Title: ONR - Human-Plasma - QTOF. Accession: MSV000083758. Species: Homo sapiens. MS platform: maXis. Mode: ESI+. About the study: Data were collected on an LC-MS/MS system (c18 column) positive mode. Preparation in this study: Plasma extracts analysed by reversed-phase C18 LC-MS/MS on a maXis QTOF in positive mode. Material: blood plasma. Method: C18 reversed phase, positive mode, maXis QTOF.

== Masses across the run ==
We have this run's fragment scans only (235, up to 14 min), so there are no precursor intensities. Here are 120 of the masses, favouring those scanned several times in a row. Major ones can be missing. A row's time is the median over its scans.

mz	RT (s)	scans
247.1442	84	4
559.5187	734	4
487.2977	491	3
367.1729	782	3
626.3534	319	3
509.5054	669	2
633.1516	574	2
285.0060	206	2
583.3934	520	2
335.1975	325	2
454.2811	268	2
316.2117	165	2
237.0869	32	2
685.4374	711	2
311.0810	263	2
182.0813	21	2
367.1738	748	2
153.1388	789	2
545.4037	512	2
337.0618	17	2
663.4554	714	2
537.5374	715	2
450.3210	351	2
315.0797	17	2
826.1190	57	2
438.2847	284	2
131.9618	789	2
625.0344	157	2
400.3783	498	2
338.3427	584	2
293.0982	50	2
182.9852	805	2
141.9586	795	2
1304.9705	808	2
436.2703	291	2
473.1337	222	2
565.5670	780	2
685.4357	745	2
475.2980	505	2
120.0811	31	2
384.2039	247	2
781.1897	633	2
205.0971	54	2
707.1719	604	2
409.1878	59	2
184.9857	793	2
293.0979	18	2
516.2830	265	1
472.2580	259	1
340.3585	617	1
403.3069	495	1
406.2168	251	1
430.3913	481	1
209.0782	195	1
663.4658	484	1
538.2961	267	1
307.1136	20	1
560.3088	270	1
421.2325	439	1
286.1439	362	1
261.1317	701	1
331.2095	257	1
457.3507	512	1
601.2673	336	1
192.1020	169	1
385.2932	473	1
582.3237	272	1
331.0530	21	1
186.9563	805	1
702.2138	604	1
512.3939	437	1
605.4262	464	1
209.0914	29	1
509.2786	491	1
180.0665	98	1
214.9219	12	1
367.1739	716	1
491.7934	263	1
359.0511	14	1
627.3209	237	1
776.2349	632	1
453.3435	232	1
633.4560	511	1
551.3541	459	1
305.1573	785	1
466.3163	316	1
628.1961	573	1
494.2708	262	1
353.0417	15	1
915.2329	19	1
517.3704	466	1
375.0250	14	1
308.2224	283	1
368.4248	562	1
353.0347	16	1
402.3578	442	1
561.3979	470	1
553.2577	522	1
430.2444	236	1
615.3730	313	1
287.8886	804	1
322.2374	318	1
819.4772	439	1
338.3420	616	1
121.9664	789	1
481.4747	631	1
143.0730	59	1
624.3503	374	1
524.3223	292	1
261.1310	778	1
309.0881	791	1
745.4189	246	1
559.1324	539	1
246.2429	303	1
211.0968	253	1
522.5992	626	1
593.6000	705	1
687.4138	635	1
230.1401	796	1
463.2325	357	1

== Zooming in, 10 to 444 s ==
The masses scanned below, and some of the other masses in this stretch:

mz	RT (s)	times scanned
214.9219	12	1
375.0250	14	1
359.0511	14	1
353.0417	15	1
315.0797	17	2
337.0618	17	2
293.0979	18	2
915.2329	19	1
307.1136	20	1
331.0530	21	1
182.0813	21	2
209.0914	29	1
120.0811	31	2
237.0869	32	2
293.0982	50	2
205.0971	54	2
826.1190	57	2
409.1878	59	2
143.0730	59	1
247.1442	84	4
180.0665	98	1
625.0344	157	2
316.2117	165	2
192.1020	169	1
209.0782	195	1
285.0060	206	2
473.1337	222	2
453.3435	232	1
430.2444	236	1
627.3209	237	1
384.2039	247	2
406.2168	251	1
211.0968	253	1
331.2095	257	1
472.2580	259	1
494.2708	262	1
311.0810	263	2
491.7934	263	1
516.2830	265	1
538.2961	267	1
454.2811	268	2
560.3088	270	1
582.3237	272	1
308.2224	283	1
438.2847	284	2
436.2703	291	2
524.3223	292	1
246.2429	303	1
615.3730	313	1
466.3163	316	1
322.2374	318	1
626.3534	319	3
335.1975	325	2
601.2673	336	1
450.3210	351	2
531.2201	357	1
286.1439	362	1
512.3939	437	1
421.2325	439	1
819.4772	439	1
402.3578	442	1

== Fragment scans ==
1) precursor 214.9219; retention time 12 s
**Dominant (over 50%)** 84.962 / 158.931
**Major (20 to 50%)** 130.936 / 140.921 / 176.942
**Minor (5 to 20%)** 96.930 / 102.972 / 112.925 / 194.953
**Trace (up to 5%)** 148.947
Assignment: Likely inorganic or metal-containing ion. (p = 0.80)

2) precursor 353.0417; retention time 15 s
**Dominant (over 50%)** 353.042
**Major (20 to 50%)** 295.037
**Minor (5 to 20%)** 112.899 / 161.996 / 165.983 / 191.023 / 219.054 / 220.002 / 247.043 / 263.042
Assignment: Ranked ion formulas (unconfirmed): C12H14N2NaO7S+, score 0.09.

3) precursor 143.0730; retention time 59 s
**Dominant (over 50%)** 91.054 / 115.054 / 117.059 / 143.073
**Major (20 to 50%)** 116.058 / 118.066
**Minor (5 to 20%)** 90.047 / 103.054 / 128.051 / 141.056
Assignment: Low-mass fragments fit 115.054 C9H7+.

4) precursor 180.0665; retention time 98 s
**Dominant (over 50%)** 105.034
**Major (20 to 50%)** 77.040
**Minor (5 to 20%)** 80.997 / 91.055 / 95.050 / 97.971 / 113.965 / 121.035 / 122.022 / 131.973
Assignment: Mass differences fit C2H5NO2 to 105.034. Low-mass fragments fit 91.055 C7H7+.

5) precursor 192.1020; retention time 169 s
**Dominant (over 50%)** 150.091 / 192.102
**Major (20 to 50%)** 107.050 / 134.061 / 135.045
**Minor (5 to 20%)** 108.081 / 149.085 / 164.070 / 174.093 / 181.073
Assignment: Tentative composition C11H14NO2+. This spectrum alone may not be enough to confirm it. (p = 0.84).
Fragment ions:
  192.102 = C11H14NO2+ precursor
  174.093 = C11H12NO+ loss of H2O
  164.070 = C9H10NO2+ loss of C2H4
  150.091 = C9H12NO+ loss of C2H2O
  149.085 = C9H11NO+•
  135.045 = C8H7O2+ loss of C3H7N
  134.061 = C8H8NO+ loss of C3H6O
  108.081 = C7H10N+ loss of C4H4O2
  107.050 = C7H7O+ loss of C4H7NO

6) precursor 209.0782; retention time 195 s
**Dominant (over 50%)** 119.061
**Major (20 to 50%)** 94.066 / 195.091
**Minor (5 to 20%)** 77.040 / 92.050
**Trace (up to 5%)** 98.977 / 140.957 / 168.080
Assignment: Low-mass fragments fit 92.050 C6H6N+.

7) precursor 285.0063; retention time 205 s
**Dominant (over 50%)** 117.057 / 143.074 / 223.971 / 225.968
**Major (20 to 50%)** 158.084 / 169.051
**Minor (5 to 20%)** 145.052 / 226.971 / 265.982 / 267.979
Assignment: Likely metal adduct ion. (p = 0.60)

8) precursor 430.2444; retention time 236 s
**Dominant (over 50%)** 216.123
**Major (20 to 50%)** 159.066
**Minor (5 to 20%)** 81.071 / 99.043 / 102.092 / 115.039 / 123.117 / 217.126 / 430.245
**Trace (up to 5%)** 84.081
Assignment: [M+H]+ of C21H35NO8, probably COC(=O)CCC(=O)OCCN1C(C)(C)CC(OC(=O)CCC(=O)OC)CC1(C)C. (p = 0.78). Likely class: Carboxylic acids and derivatives.
Candidates for C21H35NO8 [M+H]+, with the chance of each:
  COC(=O)CCC(=O)OCCN1C(C)(C)CC(OC(=O)CCC(=O)OC)CC1(C)C (0.78)
  not listed (0.22)
Fragment ions:
  430.245 = C21H36NO8+ precursor
  216.123 = C10H18NO4+
  159.066 = C7H11O4+
  123.117 = C9H15+
  115.039 = C5H7O3+
  102.092 = C5H12NO+
  84.081 = C5H10N+ tetrahydropyridinium (piperidine type)

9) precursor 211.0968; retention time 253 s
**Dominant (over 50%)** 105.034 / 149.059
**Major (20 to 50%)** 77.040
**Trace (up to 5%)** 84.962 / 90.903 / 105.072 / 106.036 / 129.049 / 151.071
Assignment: [M+H]+ of C11H14O4, probably 2-(2-Hydroxyethoxy)ethyl benzoate, O=C(OCCOCCO)c1ccccc1. (p = 0.73). Likely class: Benzene and substituted derivatives.
Candidates for C11H14O4 [M+H]+, with the chance of each:
  2-(2-Hydroxyethoxy)ethyl benzoate, O=C(OCCOCCO)c1ccccc1 (0.73)
  not listed (0.27)
Fragment ions:
  149.059 = C9H9O2+ loss of C2H6O2
  105.034 = C7H5O+ benzoyl

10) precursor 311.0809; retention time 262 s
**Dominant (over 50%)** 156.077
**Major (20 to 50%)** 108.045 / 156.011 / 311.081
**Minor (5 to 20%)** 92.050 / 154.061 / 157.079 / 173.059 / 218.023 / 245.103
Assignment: [M+H]+ of C12H14N4O4S, probably Sulfadimethoxine, COc1cc(NS(=O)(=O)c2ccc(N)cc2)nc(OC)n1. (p = 0.79). Likely class: Benzene and substituted derivatives.
Candidates for C12H14N4O4S [M+H]+, with the chance of each:
  Sulfadimethoxine, COc1cc(NS(=O)(=O)c2ccc(N)cc2)nc(OC)n1 (0.79)
  sulphamoprine, COc1cc(OC)nc(NS(=O)(=O)c2ccc(N)cc2)n1 (0.09)
  Sulfadoxine, COc1ncnc(NS(=O)(=O)c2ccc(N)cc2)c1OC (0.05)
  not listed (0.07)
Fragment ions:
  311.081 = C12H15N4O4S+ precursor
  245.103 = C12H13N4O2+ loss of H2O2S
  218.023 = C6H8N3O4S+ loss of C6H7N
  156.077 = C6H10N3O2+
  156.011 = C6H6NO2S+
  154.061 = C6H8N3O2+
  108.045 = C6H6NO+
  92.050 = C6H6N+

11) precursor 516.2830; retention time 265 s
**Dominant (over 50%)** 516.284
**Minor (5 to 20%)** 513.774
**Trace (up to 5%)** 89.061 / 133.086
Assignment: Tentative composition C22H46NO10S+. This scan alone may not settle the call.

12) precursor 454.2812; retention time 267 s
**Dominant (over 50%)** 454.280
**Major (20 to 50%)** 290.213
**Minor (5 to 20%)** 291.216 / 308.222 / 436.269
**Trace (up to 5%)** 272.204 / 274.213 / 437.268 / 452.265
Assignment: Likely formula C24H39NO7 ([M+H]+, ion C24H40NO7+).

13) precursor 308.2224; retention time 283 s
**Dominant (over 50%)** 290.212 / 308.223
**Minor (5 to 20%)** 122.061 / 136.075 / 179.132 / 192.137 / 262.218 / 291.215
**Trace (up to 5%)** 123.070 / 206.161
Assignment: Likely formula C18H29NO3 ([M+H]+, ion C18H30NO3+). This scan alone may not settle the call. (p = 0.92).
Candidates for C18H29NO3 [M+H]+, with the chance of each:
  1-hydroxy-12-(5-hydroxy-6-methylpyridin-2-yl)dodecan-6-one, Cc1nc(CCCCCCC(=O)CCCCCO)ccc1O (0.05)
  12-(4-hydroxyanilino)dodecanoic acid, O=C(O)CCCCCCCCCCCNc1ccc(O)cc1 (0.03)
  O=C(O)CC1(CN2CC3(CCCCC3)CC2=O)CCCCC1 (0.03)
  not listed (0.89)
Fragment ions:
  308.223 = C18H30NO3+ precursor
  290.212 = C18H28NO2+ loss of H2O
  262.218 = C17H28NO+ loss of CH2O2
  136.075 = C8H10NO+
  122.061 = C7H8NO+

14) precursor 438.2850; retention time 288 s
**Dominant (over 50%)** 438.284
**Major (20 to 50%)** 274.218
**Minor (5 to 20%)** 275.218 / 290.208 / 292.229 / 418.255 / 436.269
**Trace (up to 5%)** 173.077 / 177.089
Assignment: Tentative composition C24H40NO6+. This scan alone may not settle the call.

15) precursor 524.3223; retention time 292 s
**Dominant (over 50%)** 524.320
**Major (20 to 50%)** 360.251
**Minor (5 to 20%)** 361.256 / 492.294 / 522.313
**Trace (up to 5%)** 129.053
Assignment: Composition C28H46NO8+; not identified further.

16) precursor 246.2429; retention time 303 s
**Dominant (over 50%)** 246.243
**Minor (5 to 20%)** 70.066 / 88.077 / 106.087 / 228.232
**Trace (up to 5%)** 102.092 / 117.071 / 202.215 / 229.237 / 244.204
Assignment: Composition C14H32NO2+; not identified further. This scan alone may not settle the call.

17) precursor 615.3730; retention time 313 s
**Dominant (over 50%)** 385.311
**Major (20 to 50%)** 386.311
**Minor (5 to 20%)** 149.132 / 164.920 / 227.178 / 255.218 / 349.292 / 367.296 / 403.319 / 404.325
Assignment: Likely formula C32H54O11 ([M+H]+, ion C32H55O11+). (p = 0.87). Likely class: Steroids and steroid derivatives. This scan alone may not settle the call.
Fragment ions:
  385.311 = C26H41O2+
  149.132 = C11H17+

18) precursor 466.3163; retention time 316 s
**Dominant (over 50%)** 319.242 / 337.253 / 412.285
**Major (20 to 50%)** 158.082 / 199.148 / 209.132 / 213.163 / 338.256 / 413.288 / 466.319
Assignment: [M+H]+ of C26H43NO6, probably glycocholic acid, CC(CCC(=O)NCC(=O)O)C1CCC2C3C(O)CC4CC(O)CCC4(C)C3CC(O)C12C. (p = 0.87). Likely class: Steroids and steroid derivatives.
Candidates for C26H43NO6 [M+H]+, with the chance of each:
  glycocholic acid, CC(CCC(=O)NCC(=O)O)C1CCC2C3C(O)CC4CC(O)CCC4(C)C3CC(O)C12C (0.87)
  not listed (0.13)
Fragment ions:
  466.319 = C26H44NO6+ precursor
  412.285 = C26H38NO3+ loss of 3 H2O
  337.253 = C24H33O+
  319.242 = C24H31+
  209.132 = C16H17+
  199.148 = C15H19+
  158.082 = C7H12NO3+

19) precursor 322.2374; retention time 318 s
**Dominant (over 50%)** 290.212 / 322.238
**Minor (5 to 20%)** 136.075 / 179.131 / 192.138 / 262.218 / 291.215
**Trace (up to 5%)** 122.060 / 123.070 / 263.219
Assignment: Tentatively methyl 12-(5-hydroxy-6-methyl-2-pyridinyl)dodecanoate, COC(=O)CCCCCCCCCCCc1ccc(O)c(C)n1 or a related isomer (C19H31NO3, [M+H]+). (p = 0.50).
Candidates for C19H31NO3 [M+H]+, with the chance of each:
  methyl 12-(5-hydroxy-6-methyl-2-pyridinyl)dodecanoate, COC(=O)CCCCCCCCCCCc1ccc(O)c(C)n1 (0.27)
  not listed (0.73)
Fragment ions:
  322.238 = C19H32NO3+ precursor
  290.212 = C18H28NO2+ loss of CH4O
  262.218 = C17H28NO+ loss of C2H4O2
  192.138 = C12H18NO+
  179.131 = C11H17NO+•
  136.075 = C8H10NO+
  122.060 = C7H8NO+

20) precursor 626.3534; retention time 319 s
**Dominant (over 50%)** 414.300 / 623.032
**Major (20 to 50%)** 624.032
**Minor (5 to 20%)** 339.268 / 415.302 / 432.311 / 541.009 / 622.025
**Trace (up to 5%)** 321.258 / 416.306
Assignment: Likely formula C32H51NO11 ([M+H]+, ion C32H52NO11+). Much of the strong signal is not assigned to this ion.

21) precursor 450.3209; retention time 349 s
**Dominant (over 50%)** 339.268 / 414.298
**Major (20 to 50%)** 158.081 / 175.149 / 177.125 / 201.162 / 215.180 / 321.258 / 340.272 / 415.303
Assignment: Composition C26H44NO5+; not identified further. (p = 1.00). Likely class: Steroids and steroid derivatives.
Fragment ions:
  339.268 = C24H35O+
  321.258 = C24H33+
  215.180 = C16H23+
  175.149 = C13H19+
  158.081 = C7H12NO3+

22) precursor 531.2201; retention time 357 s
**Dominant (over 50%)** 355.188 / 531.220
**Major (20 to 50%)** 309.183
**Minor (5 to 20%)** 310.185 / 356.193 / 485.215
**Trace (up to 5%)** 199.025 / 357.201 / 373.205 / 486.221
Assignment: Likely formula C26H36O10 ([M+Na]+, ion C26H36NaO10+). (p = 0.90).
Fragment ions:
  531.220 = C26H36NaO10+ precursor
  485.215 = C25H34NaO8+ loss of CH2O2
  355.188 = C20H28NaO4+
  309.183 = C19H26NaO2+

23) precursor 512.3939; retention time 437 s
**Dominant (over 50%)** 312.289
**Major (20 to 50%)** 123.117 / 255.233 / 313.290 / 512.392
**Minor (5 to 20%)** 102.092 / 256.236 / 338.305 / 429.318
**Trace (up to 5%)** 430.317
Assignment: Likely formula C29H53NO6 ([M+H]+, ion C29H54NO6+).

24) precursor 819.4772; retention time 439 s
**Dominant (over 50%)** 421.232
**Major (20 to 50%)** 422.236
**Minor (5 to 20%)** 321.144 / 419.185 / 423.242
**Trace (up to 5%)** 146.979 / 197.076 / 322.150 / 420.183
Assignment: Tentative composition C36H78NaO14P2+. (p = 0.82).
Fragment ions:
  421.232 = C18H39NaO7P+
  321.144 = C12H27NaO6P+

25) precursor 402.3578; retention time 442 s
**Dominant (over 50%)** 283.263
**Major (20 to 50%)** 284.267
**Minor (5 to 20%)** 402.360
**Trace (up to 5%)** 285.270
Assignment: Likely 2-hexadecanoyloxyethyl-bis(2-hydroxyethyl)-methylazanium, CCCCCCCCCCCCCCCC(=O)OCC[N+](C)(CCO)CCO or a close isomer (C23H48NO4, [M]+). (p = 0.70).
Fragment ions:
  402.360 = C23H48NO4+ precursor
  283.263 = C18H35O2+

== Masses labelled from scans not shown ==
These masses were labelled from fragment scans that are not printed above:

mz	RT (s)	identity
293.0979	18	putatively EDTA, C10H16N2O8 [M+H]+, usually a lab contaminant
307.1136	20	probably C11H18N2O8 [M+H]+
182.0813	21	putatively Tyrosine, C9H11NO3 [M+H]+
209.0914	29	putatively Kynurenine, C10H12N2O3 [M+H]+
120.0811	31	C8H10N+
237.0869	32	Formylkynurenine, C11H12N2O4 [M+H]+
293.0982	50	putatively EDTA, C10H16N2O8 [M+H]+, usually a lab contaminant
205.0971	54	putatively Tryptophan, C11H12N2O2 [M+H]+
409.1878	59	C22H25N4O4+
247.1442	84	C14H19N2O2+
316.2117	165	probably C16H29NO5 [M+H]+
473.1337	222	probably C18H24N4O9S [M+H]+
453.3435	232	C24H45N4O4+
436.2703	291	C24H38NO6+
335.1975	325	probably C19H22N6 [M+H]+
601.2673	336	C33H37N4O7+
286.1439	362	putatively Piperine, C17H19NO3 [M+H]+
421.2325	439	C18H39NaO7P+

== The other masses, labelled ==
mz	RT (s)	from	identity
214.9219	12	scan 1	probably an inorganic or metal-containing ion
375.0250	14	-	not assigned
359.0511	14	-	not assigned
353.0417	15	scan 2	not assigned
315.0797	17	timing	probably [M+Na]+ of the molecule that gives 293.0979 (putatively EDTA), usually a lab contaminant
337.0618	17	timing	probably [M+2Na-H]+ of the molecule that gives 293.0979 (putatively EDTA), usually a lab contaminant
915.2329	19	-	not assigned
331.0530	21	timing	probably [M+K]+ of the molecule that gives 293.0979 (putatively EDTA), usually a lab contaminant
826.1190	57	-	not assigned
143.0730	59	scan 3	not assigned
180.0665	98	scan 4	not assigned
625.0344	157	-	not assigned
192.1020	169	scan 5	tentatively C11H14NO2+
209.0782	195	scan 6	not assigned
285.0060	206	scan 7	probably a metal adduct ion
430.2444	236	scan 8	likely COC(=O)CCC(=O)OCCN1C(C)(C)CC(OC(=O)CCC(=O)OC)CC1(C)C, C21H35NO8 [M+H]+, usually a lab contaminant
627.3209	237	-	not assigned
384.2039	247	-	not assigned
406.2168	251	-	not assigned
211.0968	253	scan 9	likely 2-(2-Hydroxyethoxy)ethyl benzoate, C11H14O4 [M+H]+, usually a lab contaminant
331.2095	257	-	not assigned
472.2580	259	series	likely a PEG-type polymer or detergent, one of a series 44.026 Da apart in neutral mass
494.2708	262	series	likely a PEG-type polymer or detergent, one of a series 44.026 Da apart in neutral mass
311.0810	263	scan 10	likely Sulfadimethoxine, C12H14N4O4S [M+H]+, often an added standard
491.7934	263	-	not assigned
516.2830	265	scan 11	tentatively C22H46NO10S+, in a PEG-type series, so probably a contaminant
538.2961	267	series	likely a PEG-type polymer or detergent, one of a series 44.026 Da apart in neutral mass
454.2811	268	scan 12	probably C24H39NO7 [M+H]+
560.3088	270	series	likely a PEG-type polymer or detergent, one of a series 44.026 Da apart in neutral mass
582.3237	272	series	likely a PEG-type polymer or detergent, one of a series 44.026 Da apart in neutral mass
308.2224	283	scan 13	probably C18H29NO3 [M+H]+
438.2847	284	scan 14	tentatively C24H40NO6+
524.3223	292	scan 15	probably C28H46NO8+
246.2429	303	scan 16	probably C14H32NO2+
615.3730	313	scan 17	probably C32H54O11 [M+H]+
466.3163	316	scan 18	likely glycocholic acid, C26H43NO6 [M+H]+
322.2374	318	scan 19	tentatively methyl 12-(5-hydroxy-6-methyl-2-pyridinyl)dodecanoate or an isomer, C19H31NO3 [M+H]+
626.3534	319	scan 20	probably C32H51NO11 [M+H]+ (the spectrum may be mixed)
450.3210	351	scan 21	C26H44NO5+
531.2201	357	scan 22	probably C26H36O10 [M+Na]+
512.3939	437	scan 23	probably C29H53NO6 [M+H]+
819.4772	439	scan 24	tentatively C36H78NaO14P2+
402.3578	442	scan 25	likely 2-hexadecanoyloxyethyl-bis(2-hydroxyethyl)-methylazanium or an isomer, C23H48NO4 [M]+, usually a lab contaminant

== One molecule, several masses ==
- At 18 s, 4 masses probably come from one molecule, putatively EDTA (C10H16N2O8), usually a lab contaminant: 293.0979 [M+H]+, 315.0797 [M+Na]+, 331.0530 [M+K]+ and 337.0618 [M+2Na-H]+.